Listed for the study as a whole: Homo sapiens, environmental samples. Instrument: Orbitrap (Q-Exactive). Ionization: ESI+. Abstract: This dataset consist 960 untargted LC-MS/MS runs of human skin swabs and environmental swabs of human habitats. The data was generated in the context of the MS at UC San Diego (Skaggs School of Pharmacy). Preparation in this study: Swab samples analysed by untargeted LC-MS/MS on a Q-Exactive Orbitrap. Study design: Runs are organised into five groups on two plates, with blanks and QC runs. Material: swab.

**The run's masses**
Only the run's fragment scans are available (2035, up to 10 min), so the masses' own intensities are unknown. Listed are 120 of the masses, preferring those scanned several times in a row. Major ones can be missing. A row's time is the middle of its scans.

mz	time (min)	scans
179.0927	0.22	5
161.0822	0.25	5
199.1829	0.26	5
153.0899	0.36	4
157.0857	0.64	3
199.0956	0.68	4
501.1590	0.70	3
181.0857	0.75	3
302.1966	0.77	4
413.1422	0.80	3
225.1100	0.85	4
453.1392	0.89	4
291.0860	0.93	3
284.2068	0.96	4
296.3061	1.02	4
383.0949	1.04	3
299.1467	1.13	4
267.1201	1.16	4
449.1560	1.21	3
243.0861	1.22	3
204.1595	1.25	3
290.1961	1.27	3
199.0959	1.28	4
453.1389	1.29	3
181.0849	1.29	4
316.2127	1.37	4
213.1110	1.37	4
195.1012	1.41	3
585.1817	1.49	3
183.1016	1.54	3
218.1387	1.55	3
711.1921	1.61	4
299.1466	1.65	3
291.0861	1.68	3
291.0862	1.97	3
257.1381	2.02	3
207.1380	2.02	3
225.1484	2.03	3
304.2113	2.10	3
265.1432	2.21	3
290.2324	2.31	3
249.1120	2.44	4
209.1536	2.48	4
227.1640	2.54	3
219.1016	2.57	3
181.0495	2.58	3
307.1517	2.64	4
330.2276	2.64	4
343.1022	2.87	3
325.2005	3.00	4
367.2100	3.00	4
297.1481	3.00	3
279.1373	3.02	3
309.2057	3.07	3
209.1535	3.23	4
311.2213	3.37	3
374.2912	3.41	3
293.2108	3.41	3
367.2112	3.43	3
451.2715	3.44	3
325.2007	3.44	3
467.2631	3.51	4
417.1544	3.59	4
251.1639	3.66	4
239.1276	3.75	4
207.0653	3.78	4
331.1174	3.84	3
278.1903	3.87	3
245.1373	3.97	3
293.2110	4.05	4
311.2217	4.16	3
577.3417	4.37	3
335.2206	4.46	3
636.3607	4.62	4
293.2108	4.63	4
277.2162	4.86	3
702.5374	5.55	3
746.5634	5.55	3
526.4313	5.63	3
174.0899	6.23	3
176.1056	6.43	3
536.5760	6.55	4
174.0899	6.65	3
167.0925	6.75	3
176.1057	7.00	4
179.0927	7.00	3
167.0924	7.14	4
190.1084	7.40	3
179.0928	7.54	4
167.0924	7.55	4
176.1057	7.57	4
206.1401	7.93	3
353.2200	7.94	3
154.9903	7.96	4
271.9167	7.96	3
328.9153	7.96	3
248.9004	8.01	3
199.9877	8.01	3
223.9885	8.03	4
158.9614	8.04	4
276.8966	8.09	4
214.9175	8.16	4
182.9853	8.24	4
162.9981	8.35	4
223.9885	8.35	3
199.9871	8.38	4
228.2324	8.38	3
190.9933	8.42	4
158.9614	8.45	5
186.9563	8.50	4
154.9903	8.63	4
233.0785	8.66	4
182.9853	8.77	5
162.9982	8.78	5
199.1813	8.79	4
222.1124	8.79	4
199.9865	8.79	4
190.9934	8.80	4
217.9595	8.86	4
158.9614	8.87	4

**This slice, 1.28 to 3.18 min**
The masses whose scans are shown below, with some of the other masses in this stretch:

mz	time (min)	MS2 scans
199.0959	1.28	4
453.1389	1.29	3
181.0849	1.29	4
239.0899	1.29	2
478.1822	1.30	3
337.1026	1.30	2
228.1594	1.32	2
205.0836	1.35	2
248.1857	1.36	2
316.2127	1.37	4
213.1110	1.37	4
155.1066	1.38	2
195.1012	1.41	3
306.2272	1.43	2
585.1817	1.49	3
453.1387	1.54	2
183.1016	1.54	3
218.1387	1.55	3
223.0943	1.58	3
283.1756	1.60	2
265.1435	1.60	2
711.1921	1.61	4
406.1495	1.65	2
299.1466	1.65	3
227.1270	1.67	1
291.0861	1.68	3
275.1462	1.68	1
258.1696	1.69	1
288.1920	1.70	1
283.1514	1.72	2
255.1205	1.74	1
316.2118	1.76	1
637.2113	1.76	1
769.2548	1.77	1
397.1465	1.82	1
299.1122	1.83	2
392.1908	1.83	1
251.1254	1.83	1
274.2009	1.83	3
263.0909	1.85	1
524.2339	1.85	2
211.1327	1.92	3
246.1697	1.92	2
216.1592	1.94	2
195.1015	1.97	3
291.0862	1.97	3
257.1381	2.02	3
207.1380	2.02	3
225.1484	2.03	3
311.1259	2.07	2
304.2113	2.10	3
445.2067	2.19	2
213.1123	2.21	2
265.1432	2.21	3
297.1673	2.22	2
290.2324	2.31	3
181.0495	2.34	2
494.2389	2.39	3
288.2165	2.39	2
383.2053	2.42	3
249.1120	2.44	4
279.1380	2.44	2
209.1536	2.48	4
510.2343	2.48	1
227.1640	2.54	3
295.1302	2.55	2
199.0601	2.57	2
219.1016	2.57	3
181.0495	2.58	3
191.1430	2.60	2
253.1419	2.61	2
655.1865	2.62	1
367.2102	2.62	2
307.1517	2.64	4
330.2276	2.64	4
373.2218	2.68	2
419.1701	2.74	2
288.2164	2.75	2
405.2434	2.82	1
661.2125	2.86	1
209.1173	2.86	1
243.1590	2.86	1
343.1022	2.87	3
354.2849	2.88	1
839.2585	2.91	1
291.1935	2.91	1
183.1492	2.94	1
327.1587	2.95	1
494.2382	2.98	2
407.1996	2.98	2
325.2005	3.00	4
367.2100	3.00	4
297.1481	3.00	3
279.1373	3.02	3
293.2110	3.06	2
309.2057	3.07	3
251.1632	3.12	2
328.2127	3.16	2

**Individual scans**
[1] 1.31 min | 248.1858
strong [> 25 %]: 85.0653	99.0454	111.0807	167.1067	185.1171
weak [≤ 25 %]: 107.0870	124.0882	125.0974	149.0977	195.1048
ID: Likely formula C12H22O4 ([M+NH4]+, ion C12H26NO4+).
Assigned peaks: m/z 185.1171 C10H17O3+; m/z 167.1067 C10H15O2+; m/z 111.0807 C7H11O+; m/z 85.0653 C5H9O+

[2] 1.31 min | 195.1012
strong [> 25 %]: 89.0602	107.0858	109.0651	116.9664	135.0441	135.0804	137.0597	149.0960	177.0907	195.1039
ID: Mass differences fit H2O to 177.0907. Small ions: 109.0651 C7H9O+, 107.0858 C8H11+, 89.0602 C4H9O2+.

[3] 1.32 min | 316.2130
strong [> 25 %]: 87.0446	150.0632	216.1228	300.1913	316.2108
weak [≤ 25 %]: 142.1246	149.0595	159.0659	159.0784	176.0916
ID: Ion formula probably C16H30NO5+. This scan alone may not settle the call.
Assigned peaks: m/z 316.2108 C16H30NO5+ precursor; m/z 216.1228 C10H18NO4+; m/z 176.0916 C7H14NO4+; m/z 159.0659 C7H11O4+; m/z 149.0595 C9H9O2+; m/z 87.0446 C4H7O2+
Candidates for C16H29NO5 [M+H]+, with the chance of each: COC(=O)CCC(=O)OCCN1C(C)(C)CC(O)CC1(C)C 0.20; C=C(CC(=O)OC)OOCCN1C(C)(C)CC(O)CC1(C)C 0.13; something else 0.67

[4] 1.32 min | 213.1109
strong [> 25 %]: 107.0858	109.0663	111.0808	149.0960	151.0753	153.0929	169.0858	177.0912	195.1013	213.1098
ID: Mass differences fit H2O to 195.1013. Small ions: 111.0808 C7H11O+, 107.0858 C8H11+.

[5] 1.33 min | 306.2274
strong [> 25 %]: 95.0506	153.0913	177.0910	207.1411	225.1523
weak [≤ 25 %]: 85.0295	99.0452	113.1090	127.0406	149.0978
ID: Ion formula probably C15H32NO5+. This spectrum alone may not be enough to confirm it. Some main peaks are unassigned, so the spectrum may be mixed.

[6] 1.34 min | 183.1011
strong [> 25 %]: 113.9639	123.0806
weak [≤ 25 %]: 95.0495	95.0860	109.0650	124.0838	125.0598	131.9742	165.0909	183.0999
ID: Likely formula C10H14O3 ([M+H]+, ion C10H15O3+).
Assigned peaks: m/z 183.0999 C10H15O3+ precursor; m/z 165.0909 C10H13O2+; m/z 125.0598 C7H9O2+; m/z 109.0650 C7H9O+; m/z 95.0860 C7H11+; m/z 95.0495 C6H7O+

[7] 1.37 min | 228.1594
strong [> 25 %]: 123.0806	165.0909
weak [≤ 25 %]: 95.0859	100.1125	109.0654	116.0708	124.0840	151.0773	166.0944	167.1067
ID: Likely formula C12H18O3 ([M+NH4]+, ion C12H22NO3+).
Assigned peaks: m/z 167.1067 C10H15O2+; m/z 165.0909 C10H13O2+; m/z 109.0654 C7H9O+; m/z 95.0859 C7H11+
Candidates for C12H18O3 [M+NH4]+, with the chance of each: Jasmonic acid, CCC=CCC1C(=O)CCC1CC(=O)O 0.10; something else 0.90

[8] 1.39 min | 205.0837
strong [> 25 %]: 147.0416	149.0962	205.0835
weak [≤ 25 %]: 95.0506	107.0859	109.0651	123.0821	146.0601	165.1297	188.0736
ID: Ion formula probably C10H14NaO3+. This scan alone may not settle the call.
Assigned peaks: m/z 205.0835 C10H14NaO3+ precursor; m/z 147.0416 C7H8NaO2+; m/z 109.0651 C7H9O+; m/z 107.0859 C8H11+

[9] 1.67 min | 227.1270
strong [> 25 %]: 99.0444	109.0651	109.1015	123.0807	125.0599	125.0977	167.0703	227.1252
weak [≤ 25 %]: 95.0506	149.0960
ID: Small ions: 125.0599 C7H9O2+, 109.1015 C8H13+, 109.0651 C7H9O+, 99.0444 C5H7O2+.

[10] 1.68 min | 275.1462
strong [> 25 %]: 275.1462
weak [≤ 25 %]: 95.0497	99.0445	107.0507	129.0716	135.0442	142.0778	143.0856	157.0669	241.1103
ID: The ion is C11H24NaO6+. This ion alone may not settle the call.

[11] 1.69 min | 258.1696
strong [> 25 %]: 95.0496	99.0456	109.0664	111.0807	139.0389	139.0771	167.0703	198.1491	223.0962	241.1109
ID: The ion is C13H24NO4+. This scan alone may not settle the call. Some main peaks are unassigned, so the spectrum may be mixed.

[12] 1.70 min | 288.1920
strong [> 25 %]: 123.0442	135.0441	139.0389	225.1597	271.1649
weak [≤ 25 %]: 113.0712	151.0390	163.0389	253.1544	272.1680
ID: Likely formula C13H25N3O4 ([M+H]+, ion C13H26N3O4+).
Assigned peaks: m/z 271.1649 C13H23N2O4+; m/z 253.1544 C13H21N2O3+; m/z 225.1597 C12H21N2O2+; m/z 151.0390 C8H7O3+; m/z 139.0389 C7H7O3+; m/z 135.0441 C8H7O2+; m/z 123.0442 C7H7O2+; m/z 113.0712 C5H9N2O+
Candidates for C13H25N3O4 [M+H]+, with the chance of each: Citrulline-C7:0, CCCCCCC(=O)NC(CCCNC(N)=O)C(=O)O (in silico) 0.10; something else 0.90

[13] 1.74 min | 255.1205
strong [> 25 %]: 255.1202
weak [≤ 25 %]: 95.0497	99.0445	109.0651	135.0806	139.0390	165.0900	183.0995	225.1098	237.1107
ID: Ion formula probably C11H20NaO5+. This ion alone may not settle the call.

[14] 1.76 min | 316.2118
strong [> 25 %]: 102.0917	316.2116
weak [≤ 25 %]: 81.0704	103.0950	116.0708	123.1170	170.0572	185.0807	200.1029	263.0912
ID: Likely formula C16H29NO5 ([M+H]+, ion C16H30NO5+).
Assigned peaks: m/z 316.2116 C16H30NO5+ precursor; m/z 185.0807 C9H13O4+; m/z 123.1170 C9H15+; m/z 116.0708 C5H10NO2+; m/z 102.0917 C5H12NO+; m/z 81.0704 C6H9+
Candidates for C16H29NO5 [M+H]+, with the chance of each: COC(=O)CCC(=O)OCCN1C(C)(C)CC(O)CC1(C)C 0.13; something else 0.87

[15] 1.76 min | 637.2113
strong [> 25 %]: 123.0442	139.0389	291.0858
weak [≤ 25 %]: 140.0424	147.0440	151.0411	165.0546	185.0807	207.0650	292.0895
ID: Small ions: 139.0389 C7H7O3+, 123.0442 C7H7O2+.

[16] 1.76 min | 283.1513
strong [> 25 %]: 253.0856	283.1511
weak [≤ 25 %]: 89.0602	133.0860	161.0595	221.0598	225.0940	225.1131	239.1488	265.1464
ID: Ion formula probably C13H24NaO5+.

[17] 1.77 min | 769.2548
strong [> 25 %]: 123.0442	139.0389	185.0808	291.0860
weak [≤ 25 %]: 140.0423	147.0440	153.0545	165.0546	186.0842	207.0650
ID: Ion formula probably C35H45O19+.
Assigned peaks: m/z 291.0860 C15H15O6+; m/z 207.0650 C11H11O4+; m/z 185.0808 C9H13O4+; m/z 165.0546 C9H9O3+; m/z 153.0545 C8H9O3+; m/z 147.0440 C9H7O2+; m/z 139.0389 C7H7O3+; m/z 123.0442 C7H7O2+

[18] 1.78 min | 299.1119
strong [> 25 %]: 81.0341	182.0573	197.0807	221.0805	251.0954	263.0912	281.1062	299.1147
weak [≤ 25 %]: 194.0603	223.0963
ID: Ion formula probably C14H19O7+. This scan alone may not settle the call.
Assigned peaks: m/z 299.1147 C14H19O7+ precursor; m/z 263.0912 C14H15O5+; m/z 223.0963 C12H15O4+; m/z 221.0805 C12H13O4+; m/z 197.0807 C10H13O4+; m/z 182.0573 C9H10O4+•; m/z 81.0341 C5H5O+

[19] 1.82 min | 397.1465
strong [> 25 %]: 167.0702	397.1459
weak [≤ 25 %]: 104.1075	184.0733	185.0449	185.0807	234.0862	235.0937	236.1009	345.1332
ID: Likely formula C17H26O9 ([M+Na]+, ion C17H26NaO9+).
Assigned peaks: m/z 397.1459 C17H26NaO9+ precursor; m/z 235.0937 C11H16NaO4+; m/z 234.0862 C11H15NaO4+•; m/z 185.0807 C9H13O4+; m/z 185.0449 C8H9O5+; m/z 167.0702 C9H11O3+
Candidates for C17H26O9 [M+Na]+, with the chance of each: Dihydrosyringin, COc1cc(CCCO)cc(OC)c1OC1OC(CO)C(O)C(O)C1O 0.25; something else 0.75

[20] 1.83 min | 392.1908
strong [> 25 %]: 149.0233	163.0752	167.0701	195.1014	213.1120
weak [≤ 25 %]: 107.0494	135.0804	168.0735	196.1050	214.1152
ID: Comes out with scan 19, and the two masses fit one molecule, C17H26O9, as [M+Na]+ there and [M+NH4]+ here. Tentatively Dihydrosyringin, COc1cc(CCCO)cc(OC)c1OC1OC(CO)C(O)C(O)C1O or a related isomer (C17H26O9, [M+NH4]+). Class: Organooxygen compounds.
Assigned peaks: m/z 213.1120 C11H17O4+; m/z 195.1014 C11H15O3+; m/z 167.0701 C9H11O3+; m/z 163.0752 C10H11O2+; m/z 149.0233 C8H5O3+; m/z 107.0494 C7H7O+

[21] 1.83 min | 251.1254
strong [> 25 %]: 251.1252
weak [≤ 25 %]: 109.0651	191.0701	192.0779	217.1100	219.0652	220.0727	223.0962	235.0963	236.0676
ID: Likely formula C12H20O4 ([M+Na]+, ion C12H20NaO4+).

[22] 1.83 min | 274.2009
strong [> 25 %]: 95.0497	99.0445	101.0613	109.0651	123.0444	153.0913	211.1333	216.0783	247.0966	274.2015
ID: Ion formula probably C14H28NO4+. This scan alone may not settle the call.

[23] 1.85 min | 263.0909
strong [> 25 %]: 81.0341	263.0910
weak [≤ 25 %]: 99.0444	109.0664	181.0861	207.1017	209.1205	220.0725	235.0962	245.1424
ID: Ion formula probably C14H15O5+. This scan alone may not settle the call.

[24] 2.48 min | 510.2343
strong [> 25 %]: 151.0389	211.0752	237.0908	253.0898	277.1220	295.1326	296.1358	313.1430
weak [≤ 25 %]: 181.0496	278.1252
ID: Likely formula C25H32O10 ([M+NH4]+, ion C25H36NO10+).
Assigned peaks: m/z 313.1430 C19H21O4+; m/z 277.1220 C19H17O2+; m/z 237.0908 C16H13O2+; m/z 211.0752 C14H11O2+; m/z 181.0496 C9H9O4+; m/z 151.0389 C8H7O3+

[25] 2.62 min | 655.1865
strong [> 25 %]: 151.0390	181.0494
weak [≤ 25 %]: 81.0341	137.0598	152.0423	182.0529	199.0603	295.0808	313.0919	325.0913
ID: Ion formula probably C29H35O17+.
Assigned peaks: m/z 325.0913 C15H17O8+; m/z 295.0808 C14H15O7+; m/z 199.0603 C9H11O5+; m/z 181.0494 C9H9O4+; m/z 151.0390 C8H7O3+; m/z 137.0598 C8H9O2+; m/z 81.0341 C5H5O+

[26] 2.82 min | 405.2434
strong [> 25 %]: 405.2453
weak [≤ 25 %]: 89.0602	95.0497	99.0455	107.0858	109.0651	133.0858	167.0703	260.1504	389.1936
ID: Small ions: 133.0858 C6H13O3+, 109.0651 C7H9O+, 107.0858 C8H11+, 95.0497 C6H7O+, 89.0602 C4H9O2+.

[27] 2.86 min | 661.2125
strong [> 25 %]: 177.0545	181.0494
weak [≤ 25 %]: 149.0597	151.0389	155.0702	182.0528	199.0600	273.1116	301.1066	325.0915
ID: The ion is C32H37O15+.
Assigned peaks: m/z 325.0915 C15H17O8+; m/z 301.1066 C17H17O5+; m/z 273.1116 C16H17O4+; m/z 199.0600 C9H11O5+; m/z 181.0494 C9H9O4+; m/z 177.0545 C10H9O3+; m/z 151.0389 C8H7O3+; m/z 149.0597 C9H9O2+

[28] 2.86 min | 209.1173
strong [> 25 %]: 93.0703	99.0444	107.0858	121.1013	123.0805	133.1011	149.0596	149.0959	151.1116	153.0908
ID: The ion is C12H17O3+.
Assigned peaks: m/z 153.0908 C9H13O2+; m/z 151.1116 C10H15O+; m/z 149.0596 C9H9O2+; m/z 133.1011 C10H13+; m/z 107.0858 C8H11+; m/z 99.0444 C5H7O2+; m/z 93.0703 C7H9+

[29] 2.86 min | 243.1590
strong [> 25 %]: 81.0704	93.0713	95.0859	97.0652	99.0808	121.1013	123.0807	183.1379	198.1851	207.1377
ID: Likely formula C13H22O4 ([M+H]+, ion C13H23O4+).
Assigned peaks: m/z 207.1377 C13H19O2+; m/z 183.1379 C11H19O2+; m/z 99.0808 C6H11O+; m/z 97.0652 C6H9O+; m/z 95.0859 C7H11+; m/z 81.0704 C6H9+

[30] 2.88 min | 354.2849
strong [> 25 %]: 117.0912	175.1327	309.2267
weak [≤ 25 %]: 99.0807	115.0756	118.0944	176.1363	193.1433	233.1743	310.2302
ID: Likely formula C17H36O6 ([M+NH4]+, ion C17H40NO6+).
Assigned peaks: m/z 309.2267 C15H33O6+; m/z 193.1433 C9H21O4+; m/z 175.1327 C9H19O3+; m/z 117.0912 C6H13O2+; m/z 115.0756 C6H11O2+; m/z 99.0807 C6H11O+
Candidates for C17H36O6 [M+NH4]+, with the chance of each: CCOCC(C)OCC(C)OCC(C)OCC(C)OCC(C)O 0.17; CCOC(C)COC(C)COC(C)COC(C)COC(C)CO 0.05; something else 0.78

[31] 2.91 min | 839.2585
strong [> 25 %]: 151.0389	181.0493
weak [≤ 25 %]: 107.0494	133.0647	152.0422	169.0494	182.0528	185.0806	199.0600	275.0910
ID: The ion is C38H47O21+.
Assigned peaks: m/z 275.0910 C15H15O5+; m/z 199.0600 C9H11O5+; m/z 185.0806 C9H13O4+; m/z 181.0493 C9H9O4+; m/z 169.0494 C8H9O4+; m/z 151.0389 C8H7O3+; m/z 133.0647 C9H9O+; m/z 107.0494 C7H7O+

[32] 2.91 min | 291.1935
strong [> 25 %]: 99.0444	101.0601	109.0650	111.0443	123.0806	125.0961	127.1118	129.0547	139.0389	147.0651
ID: Small ions: 139.0389 C7H7O3+, 129.0547 C6H9O3+, 127.1118 C8H15O+, 111.0443 C6H7O2+, 109.0650 C7H9O+, 101.0601 C5H9O2+, 99.0444 C5H7O2+.

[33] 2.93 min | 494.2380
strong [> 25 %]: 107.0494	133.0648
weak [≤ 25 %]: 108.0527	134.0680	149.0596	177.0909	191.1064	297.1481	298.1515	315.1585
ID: [M+NH4]+, C25H32O9, O=C(CCc1ccc(O)cc1)CC(CCc1ccc(O)cc1)OC1OC(CO)C(O)C(O)C1O, 1,7-bis(4-hydroxyphenyl)-5-[(2R,3R,4S,5S,6R)-3,4,5-trihydroxy-6-(hydroxymethyl)oxan-2-yl]oxyheptan-3-one [level 2] No standard was run, so an isomer is possible.
Assigned peaks: m/z 315.1585 C19H23O4+; m/z 297.1481 C19H21O3+; m/z 191.1064 C12H15O2+; m/z 177.0909 C11H13O2+; m/z 149.0596 C9H9O2+; m/z 133.0648 C9H9O+; m/z 107.0494 C7H7O+

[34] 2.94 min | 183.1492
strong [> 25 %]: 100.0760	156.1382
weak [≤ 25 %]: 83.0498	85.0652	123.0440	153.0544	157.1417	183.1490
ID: Likely formula C10H18N2O ([M+H]+, ion C10H19N2O+).
Assigned peaks: m/z 183.1490 C10H19N2O+ precursor; m/z 156.1382 C9H18NO+; m/z 100.0760 C5H10NO+; m/z 85.0652 C5H9O+

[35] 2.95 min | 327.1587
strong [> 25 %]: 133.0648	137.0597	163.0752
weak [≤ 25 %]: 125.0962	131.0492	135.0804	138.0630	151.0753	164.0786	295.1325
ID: The ion is C20H23O4+.
Assigned peaks: m/z 295.1325 C19H19O3+; m/z 163.0752 C10H11O2+; m/z 151.0753 C9H11O2+; m/z 137.0597 C8H9O2+; m/z 133.0648 C9H9O+; m/z 131.0492 C9H7O+

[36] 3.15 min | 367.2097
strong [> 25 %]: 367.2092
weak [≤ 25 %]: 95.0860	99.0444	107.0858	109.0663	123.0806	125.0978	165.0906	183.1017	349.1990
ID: Ion formula probably C18H32NaO6+.
Assigned peaks: m/z 367.2092 C18H32NaO6+ precursor; m/z 349.1990 C18H30NaO5+; m/z 183.1017 C10H15O3+; m/z 165.0906 C10H13O2+; m/z 107.0858 C8H11+; m/z 99.0444 C5H7O2+; m/z 95.0860 C7H11+

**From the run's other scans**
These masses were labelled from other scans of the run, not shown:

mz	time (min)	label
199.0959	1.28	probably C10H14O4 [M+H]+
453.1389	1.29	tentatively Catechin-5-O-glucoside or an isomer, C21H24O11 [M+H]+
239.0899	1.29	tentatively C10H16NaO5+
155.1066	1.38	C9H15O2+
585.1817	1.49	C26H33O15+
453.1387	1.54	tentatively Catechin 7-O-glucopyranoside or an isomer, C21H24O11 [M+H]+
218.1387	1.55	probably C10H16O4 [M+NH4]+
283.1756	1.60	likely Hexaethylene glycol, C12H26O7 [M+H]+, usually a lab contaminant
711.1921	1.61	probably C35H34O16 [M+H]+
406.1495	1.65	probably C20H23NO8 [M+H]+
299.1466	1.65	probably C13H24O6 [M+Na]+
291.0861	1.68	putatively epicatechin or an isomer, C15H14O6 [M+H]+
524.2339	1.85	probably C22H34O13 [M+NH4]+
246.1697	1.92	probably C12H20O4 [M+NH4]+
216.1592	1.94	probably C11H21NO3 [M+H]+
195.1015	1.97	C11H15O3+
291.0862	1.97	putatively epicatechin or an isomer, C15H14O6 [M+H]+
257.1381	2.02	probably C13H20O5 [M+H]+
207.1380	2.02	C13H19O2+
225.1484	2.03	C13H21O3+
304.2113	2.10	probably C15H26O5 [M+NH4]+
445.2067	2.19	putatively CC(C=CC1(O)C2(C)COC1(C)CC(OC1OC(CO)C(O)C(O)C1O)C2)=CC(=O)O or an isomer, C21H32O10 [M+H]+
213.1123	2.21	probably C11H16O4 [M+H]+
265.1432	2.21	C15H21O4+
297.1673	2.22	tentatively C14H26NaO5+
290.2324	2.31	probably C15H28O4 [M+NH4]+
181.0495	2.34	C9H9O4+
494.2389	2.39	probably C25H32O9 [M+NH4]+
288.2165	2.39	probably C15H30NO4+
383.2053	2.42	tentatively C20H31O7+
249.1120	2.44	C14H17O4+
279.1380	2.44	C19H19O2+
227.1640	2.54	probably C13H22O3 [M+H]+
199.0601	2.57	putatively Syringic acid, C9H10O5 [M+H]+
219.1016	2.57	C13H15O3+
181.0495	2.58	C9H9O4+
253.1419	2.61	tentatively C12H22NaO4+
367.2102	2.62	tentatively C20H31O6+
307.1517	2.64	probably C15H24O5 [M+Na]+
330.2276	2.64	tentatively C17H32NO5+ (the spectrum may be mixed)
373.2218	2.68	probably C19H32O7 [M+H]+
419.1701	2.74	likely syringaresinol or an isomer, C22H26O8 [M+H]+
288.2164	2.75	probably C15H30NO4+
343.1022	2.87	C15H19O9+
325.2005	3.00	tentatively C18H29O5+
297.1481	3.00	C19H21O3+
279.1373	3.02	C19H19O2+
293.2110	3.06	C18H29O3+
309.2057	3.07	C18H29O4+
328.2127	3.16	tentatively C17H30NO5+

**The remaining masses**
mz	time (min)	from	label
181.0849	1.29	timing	probably [M+H-H2O]+ of the molecule that gives 199.0959 (C10H14O4)
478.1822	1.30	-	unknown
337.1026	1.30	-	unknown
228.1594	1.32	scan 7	probably C12H18O3 [M+NH4]+
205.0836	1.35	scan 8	tentatively C10H14NaO3+
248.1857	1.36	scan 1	probably C12H22O4 [M+NH4]+
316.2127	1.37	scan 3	tentatively C16H30NO5+
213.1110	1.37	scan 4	unknown
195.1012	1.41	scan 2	unknown
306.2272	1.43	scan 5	tentatively C15H32NO5+ (the spectrum may be mixed)
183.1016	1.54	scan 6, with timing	probably [M+H-H2O]+ of the molecule that gives 218.1387 (C10H16O4)
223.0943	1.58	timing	probably [M+Na]+ of the molecule that gives 218.1387 (C10H16O4)
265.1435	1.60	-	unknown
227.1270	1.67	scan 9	unknown
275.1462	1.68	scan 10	probably C11H24NaO6+
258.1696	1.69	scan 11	probably C13H24NO4+ (the spectrum may be mixed)
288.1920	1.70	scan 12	probably C13H25N3O4 [M+H]+
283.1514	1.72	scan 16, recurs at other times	tentatively C13H24NaO5+ (perhaps background, or a peak's tail)
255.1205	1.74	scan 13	tentatively C11H20NaO5+
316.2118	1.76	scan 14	probably C16H29NO5 [M+H]+
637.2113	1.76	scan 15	unknown
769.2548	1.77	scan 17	tentatively C35H45O19+
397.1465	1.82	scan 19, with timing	probably [M+Na]+ of the molecule that gives 392.1908 (tentatively Dihydrosyringin or an isomer)
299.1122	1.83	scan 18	tentatively C14H19O7+
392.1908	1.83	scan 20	tentatively Dihydrosyringin or an isomer, C17H26O9 [M+NH4]+
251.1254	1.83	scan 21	probably C12H20O4 [M+Na]+
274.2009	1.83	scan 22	tentatively C14H28NO4+
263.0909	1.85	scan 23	tentatively C14H15O5+
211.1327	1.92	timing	probably [M+H-H2O]+ of the molecule that gives 246.1697 (C12H20O4)
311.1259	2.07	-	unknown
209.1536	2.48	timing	probably [M+H-H2O]+ of the molecule that gives 227.1640 (C13H22O3)
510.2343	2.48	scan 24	probably C25H32O10 [M+NH4]+
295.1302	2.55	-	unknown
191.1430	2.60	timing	probably [M+H-2H2O]+ of the molecule that gives 227.1640 (C13H22O3)
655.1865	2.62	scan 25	tentatively C29H35O17+
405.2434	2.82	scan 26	unknown
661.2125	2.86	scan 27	C32H37O15+
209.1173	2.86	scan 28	C12H17O3+
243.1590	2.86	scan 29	probably C13H22O4 [M+H]+
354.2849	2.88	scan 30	probably C17H36O6 [M+NH4]+
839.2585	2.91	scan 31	C38H47O21+
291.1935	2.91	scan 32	unknown
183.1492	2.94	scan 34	probably C10H18N2O [M+H]+
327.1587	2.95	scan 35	C20H23O4+
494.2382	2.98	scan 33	putatively 1,7-bis(4-hydroxyphenyl)-5-[(2R,3R,4S,5S,6R)-3,4,5-trihydroxy-6-(hydroxymethyl)oxan-2-yl]oxyheptan-3-one or an isomer, C25H32O9 [M+NH4]+
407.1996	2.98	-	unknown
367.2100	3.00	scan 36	tentatively C18H32NaO6+
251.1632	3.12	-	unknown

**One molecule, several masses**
- At 1.28 min, 2 masses probably come from one molecule, C10H14O4: 199.0959 [M+H]+ and 181.0849 [M+H-H2O]+.
- At 1.55 min, 3 masses probably come from one molecule, C10H16O4: 218.1387 [M+NH4]+, 223.0943 [M+Na]+ and 183.1016 [M+H-H2O]+.
- At 1.83 min, 2 masses probably come from one molecule, tentatively Dihydrosyringin or an isomer (C17H26O9): 392.1908 [M+NH4]+ and 397.1465 [M+Na]+.
- At 1.92 min, 2 masses probably come from one molecule, C12H20O4: 246.1697 [M+NH4]+ and 211.1327 [M+H-H2O]+.
- At 2.54 min, 3 masses probably come from one molecule, C13H22O3: 227.1640 [M+H]+, 209.1536 [M+H-H2O]+ and 191.1430 [M+H-2H2O]+.